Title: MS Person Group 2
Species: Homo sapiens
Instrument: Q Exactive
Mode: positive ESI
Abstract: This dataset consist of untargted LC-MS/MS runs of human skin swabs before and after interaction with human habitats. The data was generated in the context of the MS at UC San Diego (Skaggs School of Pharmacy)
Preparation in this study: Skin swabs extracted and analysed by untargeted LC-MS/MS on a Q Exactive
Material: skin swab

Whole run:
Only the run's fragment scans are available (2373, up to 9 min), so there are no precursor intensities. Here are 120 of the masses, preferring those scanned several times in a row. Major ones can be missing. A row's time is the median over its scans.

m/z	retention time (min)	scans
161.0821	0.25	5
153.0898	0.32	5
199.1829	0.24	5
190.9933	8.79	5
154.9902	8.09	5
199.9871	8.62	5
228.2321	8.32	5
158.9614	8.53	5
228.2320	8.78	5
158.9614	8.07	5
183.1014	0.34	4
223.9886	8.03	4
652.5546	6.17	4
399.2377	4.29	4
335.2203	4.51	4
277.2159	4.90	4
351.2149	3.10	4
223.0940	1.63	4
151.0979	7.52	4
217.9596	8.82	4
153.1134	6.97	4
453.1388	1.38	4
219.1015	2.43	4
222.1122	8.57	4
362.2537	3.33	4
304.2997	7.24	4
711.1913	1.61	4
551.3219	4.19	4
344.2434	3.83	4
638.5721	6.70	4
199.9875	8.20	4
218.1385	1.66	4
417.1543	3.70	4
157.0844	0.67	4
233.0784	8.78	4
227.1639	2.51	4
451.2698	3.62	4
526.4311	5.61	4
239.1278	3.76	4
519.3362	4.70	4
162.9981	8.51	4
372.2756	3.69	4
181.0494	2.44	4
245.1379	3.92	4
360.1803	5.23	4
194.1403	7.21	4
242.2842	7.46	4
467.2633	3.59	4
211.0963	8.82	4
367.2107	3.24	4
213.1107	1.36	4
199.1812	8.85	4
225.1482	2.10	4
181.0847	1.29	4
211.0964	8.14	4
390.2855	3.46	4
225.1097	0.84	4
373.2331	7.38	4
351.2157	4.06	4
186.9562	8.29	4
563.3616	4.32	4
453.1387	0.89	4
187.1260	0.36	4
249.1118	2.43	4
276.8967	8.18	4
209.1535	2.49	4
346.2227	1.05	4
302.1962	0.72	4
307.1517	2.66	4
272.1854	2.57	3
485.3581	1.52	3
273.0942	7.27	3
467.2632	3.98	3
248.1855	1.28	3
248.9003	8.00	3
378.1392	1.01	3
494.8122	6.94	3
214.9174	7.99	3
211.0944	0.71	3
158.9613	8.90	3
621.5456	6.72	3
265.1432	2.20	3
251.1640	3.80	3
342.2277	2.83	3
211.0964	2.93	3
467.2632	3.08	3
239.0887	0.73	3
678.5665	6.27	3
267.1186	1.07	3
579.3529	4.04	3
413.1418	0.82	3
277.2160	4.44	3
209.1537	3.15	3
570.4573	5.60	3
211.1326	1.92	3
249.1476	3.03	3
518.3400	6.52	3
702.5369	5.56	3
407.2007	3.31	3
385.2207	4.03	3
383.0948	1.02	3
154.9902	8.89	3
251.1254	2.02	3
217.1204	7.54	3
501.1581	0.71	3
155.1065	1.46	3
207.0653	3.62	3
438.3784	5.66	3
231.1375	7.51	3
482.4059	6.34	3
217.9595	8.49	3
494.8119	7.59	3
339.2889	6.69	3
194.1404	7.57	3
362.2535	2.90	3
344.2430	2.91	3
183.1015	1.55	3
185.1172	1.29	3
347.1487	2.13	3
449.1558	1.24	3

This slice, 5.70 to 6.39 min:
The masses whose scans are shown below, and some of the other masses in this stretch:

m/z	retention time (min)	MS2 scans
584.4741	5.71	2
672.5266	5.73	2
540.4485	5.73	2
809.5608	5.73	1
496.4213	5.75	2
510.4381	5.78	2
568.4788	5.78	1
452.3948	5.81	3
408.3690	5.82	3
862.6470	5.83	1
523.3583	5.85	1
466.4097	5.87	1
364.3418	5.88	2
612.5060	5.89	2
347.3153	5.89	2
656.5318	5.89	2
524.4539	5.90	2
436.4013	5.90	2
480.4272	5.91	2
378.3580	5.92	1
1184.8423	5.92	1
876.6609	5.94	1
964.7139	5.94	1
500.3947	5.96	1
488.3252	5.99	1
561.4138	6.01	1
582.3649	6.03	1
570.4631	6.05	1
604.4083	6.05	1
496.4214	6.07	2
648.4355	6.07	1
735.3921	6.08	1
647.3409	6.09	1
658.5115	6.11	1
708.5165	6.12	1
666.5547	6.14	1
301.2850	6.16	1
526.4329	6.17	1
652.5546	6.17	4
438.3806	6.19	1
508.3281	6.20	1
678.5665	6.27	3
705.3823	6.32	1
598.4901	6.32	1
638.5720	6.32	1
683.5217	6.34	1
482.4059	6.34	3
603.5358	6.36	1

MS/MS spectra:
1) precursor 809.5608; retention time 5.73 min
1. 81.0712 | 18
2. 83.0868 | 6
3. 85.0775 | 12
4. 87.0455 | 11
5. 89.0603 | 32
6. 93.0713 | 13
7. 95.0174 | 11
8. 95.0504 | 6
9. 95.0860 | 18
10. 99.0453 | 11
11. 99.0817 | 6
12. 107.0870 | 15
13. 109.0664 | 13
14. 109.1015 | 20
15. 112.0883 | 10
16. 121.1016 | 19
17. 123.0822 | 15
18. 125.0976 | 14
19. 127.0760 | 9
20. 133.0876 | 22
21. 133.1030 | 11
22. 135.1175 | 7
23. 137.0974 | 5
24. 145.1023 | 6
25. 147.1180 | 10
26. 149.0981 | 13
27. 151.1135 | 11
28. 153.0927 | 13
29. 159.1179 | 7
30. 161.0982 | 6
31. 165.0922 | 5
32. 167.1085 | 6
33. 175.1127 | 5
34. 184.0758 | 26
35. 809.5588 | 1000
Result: Fragments with one fitting formula: 135.1175 C10H15+, 127.0760 C7H11O2+, 109.1015 C8H13+, 95.0860 C7H11+, 89.0603 C4H9O2+. Often a marker: 89.0603 (polyethylene glycol unit); isomers are possible.

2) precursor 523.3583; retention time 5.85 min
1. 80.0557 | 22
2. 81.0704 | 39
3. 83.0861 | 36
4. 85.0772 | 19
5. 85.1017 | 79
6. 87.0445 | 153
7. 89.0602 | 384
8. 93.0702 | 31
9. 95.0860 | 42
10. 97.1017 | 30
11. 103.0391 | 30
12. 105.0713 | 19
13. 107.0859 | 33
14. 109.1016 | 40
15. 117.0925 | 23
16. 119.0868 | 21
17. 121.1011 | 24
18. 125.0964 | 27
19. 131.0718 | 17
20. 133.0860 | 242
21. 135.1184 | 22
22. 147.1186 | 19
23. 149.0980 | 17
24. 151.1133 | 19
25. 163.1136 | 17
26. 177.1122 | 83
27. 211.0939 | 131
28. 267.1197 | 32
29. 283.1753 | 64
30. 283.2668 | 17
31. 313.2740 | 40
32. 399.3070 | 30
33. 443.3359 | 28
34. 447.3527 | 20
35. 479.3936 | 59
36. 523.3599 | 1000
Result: Tentative composition C28H52NaO7+.

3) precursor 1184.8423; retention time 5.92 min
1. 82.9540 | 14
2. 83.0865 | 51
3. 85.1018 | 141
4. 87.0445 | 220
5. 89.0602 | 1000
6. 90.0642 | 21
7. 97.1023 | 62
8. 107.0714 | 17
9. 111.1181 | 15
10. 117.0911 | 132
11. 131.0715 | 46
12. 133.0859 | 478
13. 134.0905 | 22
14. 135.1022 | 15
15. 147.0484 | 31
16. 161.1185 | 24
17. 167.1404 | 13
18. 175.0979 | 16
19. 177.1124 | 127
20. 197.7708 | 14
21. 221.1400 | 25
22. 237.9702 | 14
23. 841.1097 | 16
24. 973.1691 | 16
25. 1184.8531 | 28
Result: Ion C58H122NO22+, likely [M+NH4]+ of C58H118O22; structure open. Estimated probability 0.74.
Chance of each structure for C58H118O22 [M+NH4]+: 0.21 CCCCCCCCCCCCCCCCOCCOCCOCCOCCOCCOCCOCCOCCOCCOCCOCCOCCOCCOCCOCCOCCOCCOCCOCCOCCOCCO | 0.79 other

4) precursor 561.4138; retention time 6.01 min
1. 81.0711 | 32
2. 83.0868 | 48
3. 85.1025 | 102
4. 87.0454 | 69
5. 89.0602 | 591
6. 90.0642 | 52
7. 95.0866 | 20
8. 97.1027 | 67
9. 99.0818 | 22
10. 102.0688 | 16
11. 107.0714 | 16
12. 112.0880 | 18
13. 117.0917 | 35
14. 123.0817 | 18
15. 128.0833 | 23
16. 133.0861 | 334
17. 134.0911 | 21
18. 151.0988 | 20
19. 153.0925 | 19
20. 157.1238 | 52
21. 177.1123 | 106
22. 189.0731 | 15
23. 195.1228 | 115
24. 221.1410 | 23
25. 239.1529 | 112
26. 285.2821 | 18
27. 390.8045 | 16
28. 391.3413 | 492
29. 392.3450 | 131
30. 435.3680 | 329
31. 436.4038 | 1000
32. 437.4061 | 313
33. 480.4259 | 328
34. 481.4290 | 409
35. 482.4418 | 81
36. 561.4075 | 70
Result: Fragments with one fitting formula: 133.0861 C6H13O3+, 89.0602 C4H9O2+. Often a marker: 133.0861 (polyethylene glycol unit), 89.0602 (polyethylene glycol unit); isomers are possible.

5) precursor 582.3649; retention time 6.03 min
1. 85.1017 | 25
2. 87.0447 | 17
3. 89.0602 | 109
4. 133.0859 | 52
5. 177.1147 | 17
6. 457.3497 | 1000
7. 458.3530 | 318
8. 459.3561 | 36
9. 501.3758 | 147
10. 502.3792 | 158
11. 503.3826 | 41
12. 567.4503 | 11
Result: Fragments with one fitting formula: 133.0859 C6H13O3+, 89.0602 C4H9O2+.

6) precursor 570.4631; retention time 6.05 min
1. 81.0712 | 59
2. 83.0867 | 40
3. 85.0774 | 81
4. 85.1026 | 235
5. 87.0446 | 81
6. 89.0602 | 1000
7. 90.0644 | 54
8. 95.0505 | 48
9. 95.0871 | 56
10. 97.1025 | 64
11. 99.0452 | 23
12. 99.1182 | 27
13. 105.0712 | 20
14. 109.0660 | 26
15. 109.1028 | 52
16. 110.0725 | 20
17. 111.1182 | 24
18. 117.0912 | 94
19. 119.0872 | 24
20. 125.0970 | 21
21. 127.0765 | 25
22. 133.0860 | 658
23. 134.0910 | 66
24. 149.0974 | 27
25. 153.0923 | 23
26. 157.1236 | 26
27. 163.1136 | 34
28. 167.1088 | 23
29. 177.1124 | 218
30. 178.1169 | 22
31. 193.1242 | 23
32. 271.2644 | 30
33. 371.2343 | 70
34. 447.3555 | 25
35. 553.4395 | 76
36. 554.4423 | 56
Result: Fragments with one fitting formula: 133.0860 C6H13O3+, 117.0912 C6H13O2+, 89.0602 C4H9O2+, 87.0446 C4H7O2+. Often a marker: 133.0860 (polyethylene glycol unit), 89.0602 (polyethylene glycol unit); isomers are possible.

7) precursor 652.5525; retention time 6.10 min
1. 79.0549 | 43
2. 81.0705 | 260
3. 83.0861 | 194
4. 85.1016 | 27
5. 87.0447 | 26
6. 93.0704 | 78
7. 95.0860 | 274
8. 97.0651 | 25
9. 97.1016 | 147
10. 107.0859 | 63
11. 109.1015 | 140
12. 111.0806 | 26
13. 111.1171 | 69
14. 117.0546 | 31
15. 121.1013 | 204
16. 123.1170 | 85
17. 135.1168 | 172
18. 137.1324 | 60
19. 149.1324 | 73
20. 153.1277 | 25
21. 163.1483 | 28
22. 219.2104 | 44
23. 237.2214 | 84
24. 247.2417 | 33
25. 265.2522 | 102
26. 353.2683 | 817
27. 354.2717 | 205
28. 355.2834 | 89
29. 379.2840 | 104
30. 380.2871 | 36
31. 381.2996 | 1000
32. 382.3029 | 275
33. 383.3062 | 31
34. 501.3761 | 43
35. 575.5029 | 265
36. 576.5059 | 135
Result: Ion C39H74NO6+, likely [M+NH4]+ of C39H70O6; structure open. Estimated probability 0.95.

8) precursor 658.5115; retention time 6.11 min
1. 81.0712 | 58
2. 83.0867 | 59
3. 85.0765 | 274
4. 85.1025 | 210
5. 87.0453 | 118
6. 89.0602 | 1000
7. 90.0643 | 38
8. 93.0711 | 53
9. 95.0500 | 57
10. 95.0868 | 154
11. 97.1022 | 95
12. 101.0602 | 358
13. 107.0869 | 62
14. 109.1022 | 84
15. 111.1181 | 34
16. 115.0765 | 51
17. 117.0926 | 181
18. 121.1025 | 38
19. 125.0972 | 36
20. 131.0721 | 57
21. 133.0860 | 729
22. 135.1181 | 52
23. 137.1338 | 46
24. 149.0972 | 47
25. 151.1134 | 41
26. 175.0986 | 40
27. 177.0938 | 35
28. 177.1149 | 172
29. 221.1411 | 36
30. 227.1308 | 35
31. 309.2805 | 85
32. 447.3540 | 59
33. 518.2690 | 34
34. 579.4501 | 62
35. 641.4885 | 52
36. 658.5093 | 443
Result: Fragments with one fitting formula: 133.0860 C6H13O3+, 101.0602 C5H9O2+, 95.0500 C6H7O+, 89.0602 C4H9O2+, 85.0765 C4H9N2+. Often a marker: 133.0860 (polyethylene glycol unit), 89.0602 (polyethylene glycol unit); isomers are possible.

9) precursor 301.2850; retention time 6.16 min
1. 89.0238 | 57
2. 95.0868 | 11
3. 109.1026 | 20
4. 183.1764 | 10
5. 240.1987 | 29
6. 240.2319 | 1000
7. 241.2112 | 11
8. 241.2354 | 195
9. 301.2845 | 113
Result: Tentative composition C17H37N2O2+. This spectrum alone may not be enough to confirm it. Estimated probability 0.65.
Chance of each structure for C17H36N2O2 [M+H]+: 0.18 lauramidopropyl dimethylamine oxide, CCCCCCCCCCCC(=O)NCCC[N+](C)(C)[O-] | 0.82 other

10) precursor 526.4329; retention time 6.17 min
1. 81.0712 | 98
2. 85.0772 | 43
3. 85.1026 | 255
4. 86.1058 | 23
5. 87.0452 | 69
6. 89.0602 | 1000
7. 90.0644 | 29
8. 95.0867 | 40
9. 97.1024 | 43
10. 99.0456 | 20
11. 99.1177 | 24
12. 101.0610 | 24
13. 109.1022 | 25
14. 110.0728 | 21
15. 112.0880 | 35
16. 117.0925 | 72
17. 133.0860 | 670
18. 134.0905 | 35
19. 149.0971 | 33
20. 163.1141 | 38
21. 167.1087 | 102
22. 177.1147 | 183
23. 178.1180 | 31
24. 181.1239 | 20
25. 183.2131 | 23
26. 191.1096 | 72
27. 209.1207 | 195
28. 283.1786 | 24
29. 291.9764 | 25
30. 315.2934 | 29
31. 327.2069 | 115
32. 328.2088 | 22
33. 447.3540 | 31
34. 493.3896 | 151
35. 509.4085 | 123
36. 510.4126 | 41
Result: Ion C27H60NO8+, likely [M+NH4]+ of C27H56O8; structure open. This scan alone may not settle the call. Estimated probability 0.83.

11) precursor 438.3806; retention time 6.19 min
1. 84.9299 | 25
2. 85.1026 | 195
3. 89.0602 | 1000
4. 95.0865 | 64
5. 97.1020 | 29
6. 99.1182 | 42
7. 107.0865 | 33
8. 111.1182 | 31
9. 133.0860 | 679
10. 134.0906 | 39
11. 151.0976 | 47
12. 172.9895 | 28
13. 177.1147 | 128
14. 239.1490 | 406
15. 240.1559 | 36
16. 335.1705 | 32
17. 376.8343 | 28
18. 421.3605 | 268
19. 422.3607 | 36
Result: Fragments with one fitting formula: 133.0860 C6H13O3+, 89.0602 C4H9O2+. Often a marker: 133.0860 (polyethylene glycol unit), 89.0602 (polyethylene glycol unit); isomers are possible.

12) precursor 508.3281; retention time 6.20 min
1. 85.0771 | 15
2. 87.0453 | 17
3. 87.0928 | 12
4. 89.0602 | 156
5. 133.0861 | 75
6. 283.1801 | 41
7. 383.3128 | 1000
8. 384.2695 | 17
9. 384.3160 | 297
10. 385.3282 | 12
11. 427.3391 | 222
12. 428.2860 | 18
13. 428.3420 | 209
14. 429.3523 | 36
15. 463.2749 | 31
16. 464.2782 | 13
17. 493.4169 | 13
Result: Fragments with one fitting formula: 133.0861 C6H13O3+, 89.0602 C4H9O2+. Often a marker: 89.0602 (polyethylene glycol unit); isomers are possible.

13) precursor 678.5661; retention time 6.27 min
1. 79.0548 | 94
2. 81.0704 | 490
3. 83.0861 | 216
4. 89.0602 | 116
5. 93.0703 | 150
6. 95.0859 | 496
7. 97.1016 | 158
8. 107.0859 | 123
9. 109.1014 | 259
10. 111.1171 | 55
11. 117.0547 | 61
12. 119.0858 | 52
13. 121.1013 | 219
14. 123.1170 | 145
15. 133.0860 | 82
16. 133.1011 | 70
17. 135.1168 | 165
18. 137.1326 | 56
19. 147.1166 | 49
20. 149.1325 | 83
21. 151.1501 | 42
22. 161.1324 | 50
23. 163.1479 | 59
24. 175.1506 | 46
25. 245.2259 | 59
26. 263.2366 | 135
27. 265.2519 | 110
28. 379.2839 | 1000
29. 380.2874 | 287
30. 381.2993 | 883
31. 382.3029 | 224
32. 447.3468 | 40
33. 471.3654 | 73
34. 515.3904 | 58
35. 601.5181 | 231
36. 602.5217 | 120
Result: Ion C41H76NO6+, likely [M+NH4]+ of C41H72O6; structure open. Estimated probability 0.95.

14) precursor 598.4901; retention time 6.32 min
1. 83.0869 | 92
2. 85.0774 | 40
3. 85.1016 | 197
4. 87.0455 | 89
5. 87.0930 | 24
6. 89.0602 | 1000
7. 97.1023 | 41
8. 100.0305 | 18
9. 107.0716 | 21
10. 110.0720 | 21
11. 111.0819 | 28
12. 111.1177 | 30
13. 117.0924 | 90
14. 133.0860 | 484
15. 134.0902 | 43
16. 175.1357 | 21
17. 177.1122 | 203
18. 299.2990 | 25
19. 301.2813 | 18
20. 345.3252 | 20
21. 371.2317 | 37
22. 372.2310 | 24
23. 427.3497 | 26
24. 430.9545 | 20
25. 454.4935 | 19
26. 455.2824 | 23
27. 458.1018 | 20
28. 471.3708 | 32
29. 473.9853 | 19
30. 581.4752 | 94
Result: Fragments with one fitting formula: 133.0860 C6H13O3+, 89.0602 C4H9O2+, 85.1016 C6H13+. Often a marker: 133.0860 (polyethylene glycol unit), 89.0602 (polyethylene glycol unit); isomers are possible.

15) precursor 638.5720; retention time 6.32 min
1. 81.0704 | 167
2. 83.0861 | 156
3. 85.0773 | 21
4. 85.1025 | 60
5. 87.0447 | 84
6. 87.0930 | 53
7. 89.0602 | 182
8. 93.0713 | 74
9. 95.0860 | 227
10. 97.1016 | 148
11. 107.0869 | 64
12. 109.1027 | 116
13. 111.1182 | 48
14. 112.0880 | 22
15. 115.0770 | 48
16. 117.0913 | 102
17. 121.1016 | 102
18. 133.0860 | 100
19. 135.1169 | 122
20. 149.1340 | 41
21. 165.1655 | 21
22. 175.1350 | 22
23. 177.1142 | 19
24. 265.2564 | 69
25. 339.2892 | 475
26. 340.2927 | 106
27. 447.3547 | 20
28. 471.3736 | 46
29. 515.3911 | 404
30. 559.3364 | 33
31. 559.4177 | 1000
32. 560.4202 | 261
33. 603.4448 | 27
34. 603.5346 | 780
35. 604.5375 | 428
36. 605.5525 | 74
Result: Fragments are those of a diacylglycerol. Mass fits DG 18:1_18:1, C39H72O5, as [M+NH4]+.

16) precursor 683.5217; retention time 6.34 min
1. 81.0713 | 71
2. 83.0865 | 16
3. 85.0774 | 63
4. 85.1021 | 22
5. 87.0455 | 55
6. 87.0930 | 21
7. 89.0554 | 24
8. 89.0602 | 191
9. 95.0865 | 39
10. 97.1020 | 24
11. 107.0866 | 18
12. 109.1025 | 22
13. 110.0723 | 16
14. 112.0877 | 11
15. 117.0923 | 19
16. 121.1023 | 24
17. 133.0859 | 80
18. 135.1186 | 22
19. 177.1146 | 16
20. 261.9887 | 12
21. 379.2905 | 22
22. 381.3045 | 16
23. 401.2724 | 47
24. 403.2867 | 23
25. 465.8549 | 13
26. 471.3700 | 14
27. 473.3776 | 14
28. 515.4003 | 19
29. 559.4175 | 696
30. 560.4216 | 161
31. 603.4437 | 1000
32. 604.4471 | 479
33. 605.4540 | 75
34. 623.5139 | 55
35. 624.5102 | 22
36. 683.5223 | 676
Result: Appears at about the same time as scan 13, and together they fit one molecule, C41H72O6, as [M+NH4]+ there and [M+Na]+ here. That would make the ion C41H72NaO6+.

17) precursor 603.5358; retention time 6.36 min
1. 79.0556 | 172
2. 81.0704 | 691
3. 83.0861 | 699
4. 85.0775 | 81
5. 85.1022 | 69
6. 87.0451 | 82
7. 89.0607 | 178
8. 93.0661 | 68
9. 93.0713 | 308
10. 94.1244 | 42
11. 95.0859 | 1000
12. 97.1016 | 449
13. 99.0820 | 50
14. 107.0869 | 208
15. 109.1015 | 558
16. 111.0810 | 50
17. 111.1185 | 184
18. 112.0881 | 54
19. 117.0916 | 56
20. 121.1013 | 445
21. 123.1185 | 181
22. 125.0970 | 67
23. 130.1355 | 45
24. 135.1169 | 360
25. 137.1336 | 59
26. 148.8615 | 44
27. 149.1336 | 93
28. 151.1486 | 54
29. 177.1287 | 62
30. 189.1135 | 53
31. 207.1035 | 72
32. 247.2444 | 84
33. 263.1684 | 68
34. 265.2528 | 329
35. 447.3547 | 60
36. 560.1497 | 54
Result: Comes out with scan 15, and the two masses fit one molecule, C39H72O5, as [M+NH4]+ there and [M+H-H2O]+ here. That would make the ion C39H71O4+.

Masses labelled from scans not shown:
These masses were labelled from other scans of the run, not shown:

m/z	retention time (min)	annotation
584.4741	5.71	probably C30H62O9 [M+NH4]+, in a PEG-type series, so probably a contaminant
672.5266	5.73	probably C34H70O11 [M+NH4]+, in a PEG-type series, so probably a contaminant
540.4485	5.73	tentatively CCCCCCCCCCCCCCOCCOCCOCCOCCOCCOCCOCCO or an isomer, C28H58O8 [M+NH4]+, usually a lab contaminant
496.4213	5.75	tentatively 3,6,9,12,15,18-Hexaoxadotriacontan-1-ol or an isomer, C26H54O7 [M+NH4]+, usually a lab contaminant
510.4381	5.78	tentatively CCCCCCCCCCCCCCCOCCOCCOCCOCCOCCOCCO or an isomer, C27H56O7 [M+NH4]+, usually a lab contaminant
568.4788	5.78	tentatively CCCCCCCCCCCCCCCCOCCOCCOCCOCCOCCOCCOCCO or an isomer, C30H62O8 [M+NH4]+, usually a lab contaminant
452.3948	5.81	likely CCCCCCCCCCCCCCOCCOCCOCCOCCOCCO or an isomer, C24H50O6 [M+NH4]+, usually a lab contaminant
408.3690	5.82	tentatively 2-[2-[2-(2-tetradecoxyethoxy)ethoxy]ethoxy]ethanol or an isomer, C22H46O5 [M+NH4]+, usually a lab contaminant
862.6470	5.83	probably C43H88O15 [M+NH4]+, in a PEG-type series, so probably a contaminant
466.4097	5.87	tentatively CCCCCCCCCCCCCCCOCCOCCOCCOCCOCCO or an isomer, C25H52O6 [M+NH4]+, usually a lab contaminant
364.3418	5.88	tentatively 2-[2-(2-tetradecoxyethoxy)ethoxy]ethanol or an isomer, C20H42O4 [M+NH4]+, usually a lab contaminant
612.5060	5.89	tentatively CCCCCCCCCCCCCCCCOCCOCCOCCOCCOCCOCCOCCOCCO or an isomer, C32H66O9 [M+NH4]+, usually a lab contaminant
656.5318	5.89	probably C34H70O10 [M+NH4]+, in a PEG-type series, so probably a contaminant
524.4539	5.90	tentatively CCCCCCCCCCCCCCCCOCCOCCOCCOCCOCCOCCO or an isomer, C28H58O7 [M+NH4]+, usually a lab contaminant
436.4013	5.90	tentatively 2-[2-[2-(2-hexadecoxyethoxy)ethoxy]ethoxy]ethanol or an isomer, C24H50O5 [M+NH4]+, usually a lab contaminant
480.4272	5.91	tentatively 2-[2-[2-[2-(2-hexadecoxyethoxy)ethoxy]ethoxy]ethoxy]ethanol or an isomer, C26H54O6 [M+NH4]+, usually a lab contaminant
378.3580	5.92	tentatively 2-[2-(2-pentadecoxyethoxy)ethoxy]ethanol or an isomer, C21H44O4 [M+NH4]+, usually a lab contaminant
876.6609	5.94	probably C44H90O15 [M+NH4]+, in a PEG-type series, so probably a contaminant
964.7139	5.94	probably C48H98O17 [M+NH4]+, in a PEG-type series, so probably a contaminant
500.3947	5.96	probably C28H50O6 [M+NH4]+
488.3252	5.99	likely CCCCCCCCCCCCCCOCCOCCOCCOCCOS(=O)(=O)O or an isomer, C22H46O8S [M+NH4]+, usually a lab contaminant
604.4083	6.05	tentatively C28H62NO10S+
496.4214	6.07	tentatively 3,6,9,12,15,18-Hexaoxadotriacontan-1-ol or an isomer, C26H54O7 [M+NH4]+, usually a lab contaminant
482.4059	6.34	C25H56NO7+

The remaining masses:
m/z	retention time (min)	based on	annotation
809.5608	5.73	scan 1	unassigned
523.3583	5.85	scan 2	tentatively C28H52NaO7+
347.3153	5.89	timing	probably [M+H]+ of the molecule that gives 364.3418 (tentatively 2-[2-(2-tetradecoxyethoxy)ethoxy]ethanol or an isomer), usually a lab contaminant
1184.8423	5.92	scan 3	probably C58H118O22 [M+NH4]+
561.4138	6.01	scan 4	unassigned
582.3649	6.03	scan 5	unassigned
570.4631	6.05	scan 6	unassigned
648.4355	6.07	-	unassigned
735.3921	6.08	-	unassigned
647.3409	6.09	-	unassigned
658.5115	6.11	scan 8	unassigned
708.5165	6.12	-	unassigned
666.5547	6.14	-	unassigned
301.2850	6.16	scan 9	tentatively C17H37N2O2+
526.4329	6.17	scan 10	probably C27H56O8 [M+NH4]+
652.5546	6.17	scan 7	probably C39H70O6 [M+NH4]+
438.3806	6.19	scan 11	unassigned
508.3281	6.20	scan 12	unassigned
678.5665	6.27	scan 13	probably C41H72O6 [M+NH4]+
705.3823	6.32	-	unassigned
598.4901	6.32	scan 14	unassigned
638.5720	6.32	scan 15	DG 18:1_18:1, C39H72O5 [M+NH4]+
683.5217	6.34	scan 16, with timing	probably [M+Na]+ of the molecule that gives 678.5665 (C41H72O6)
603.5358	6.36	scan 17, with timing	probably [M+H-H2O]+ of the molecule that gives 638.5720 (DG 18:1_18:1)

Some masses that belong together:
- At 5.88 min, 2 masses probably come from one molecule, tentatively 2-[2-(2-tetradecoxyethoxy)ethoxy]ethanol or an isomer (C20H42O4), usually a lab contaminant: 364.3418 [M+NH4]+ and 347.3153 [M+H]+.
- At 6.27 min, 2 masses probably come from one molecule, C41H72O6: 678.5665 [M+NH4]+ and 683.5217 [M+Na]+.
- At 6.32 min, 2 masses probably come from one molecule, DG 18:1_18:1 (C39H72O5): 638.5720 [M+NH4]+ and 603.5358 [M+H-H2O]+.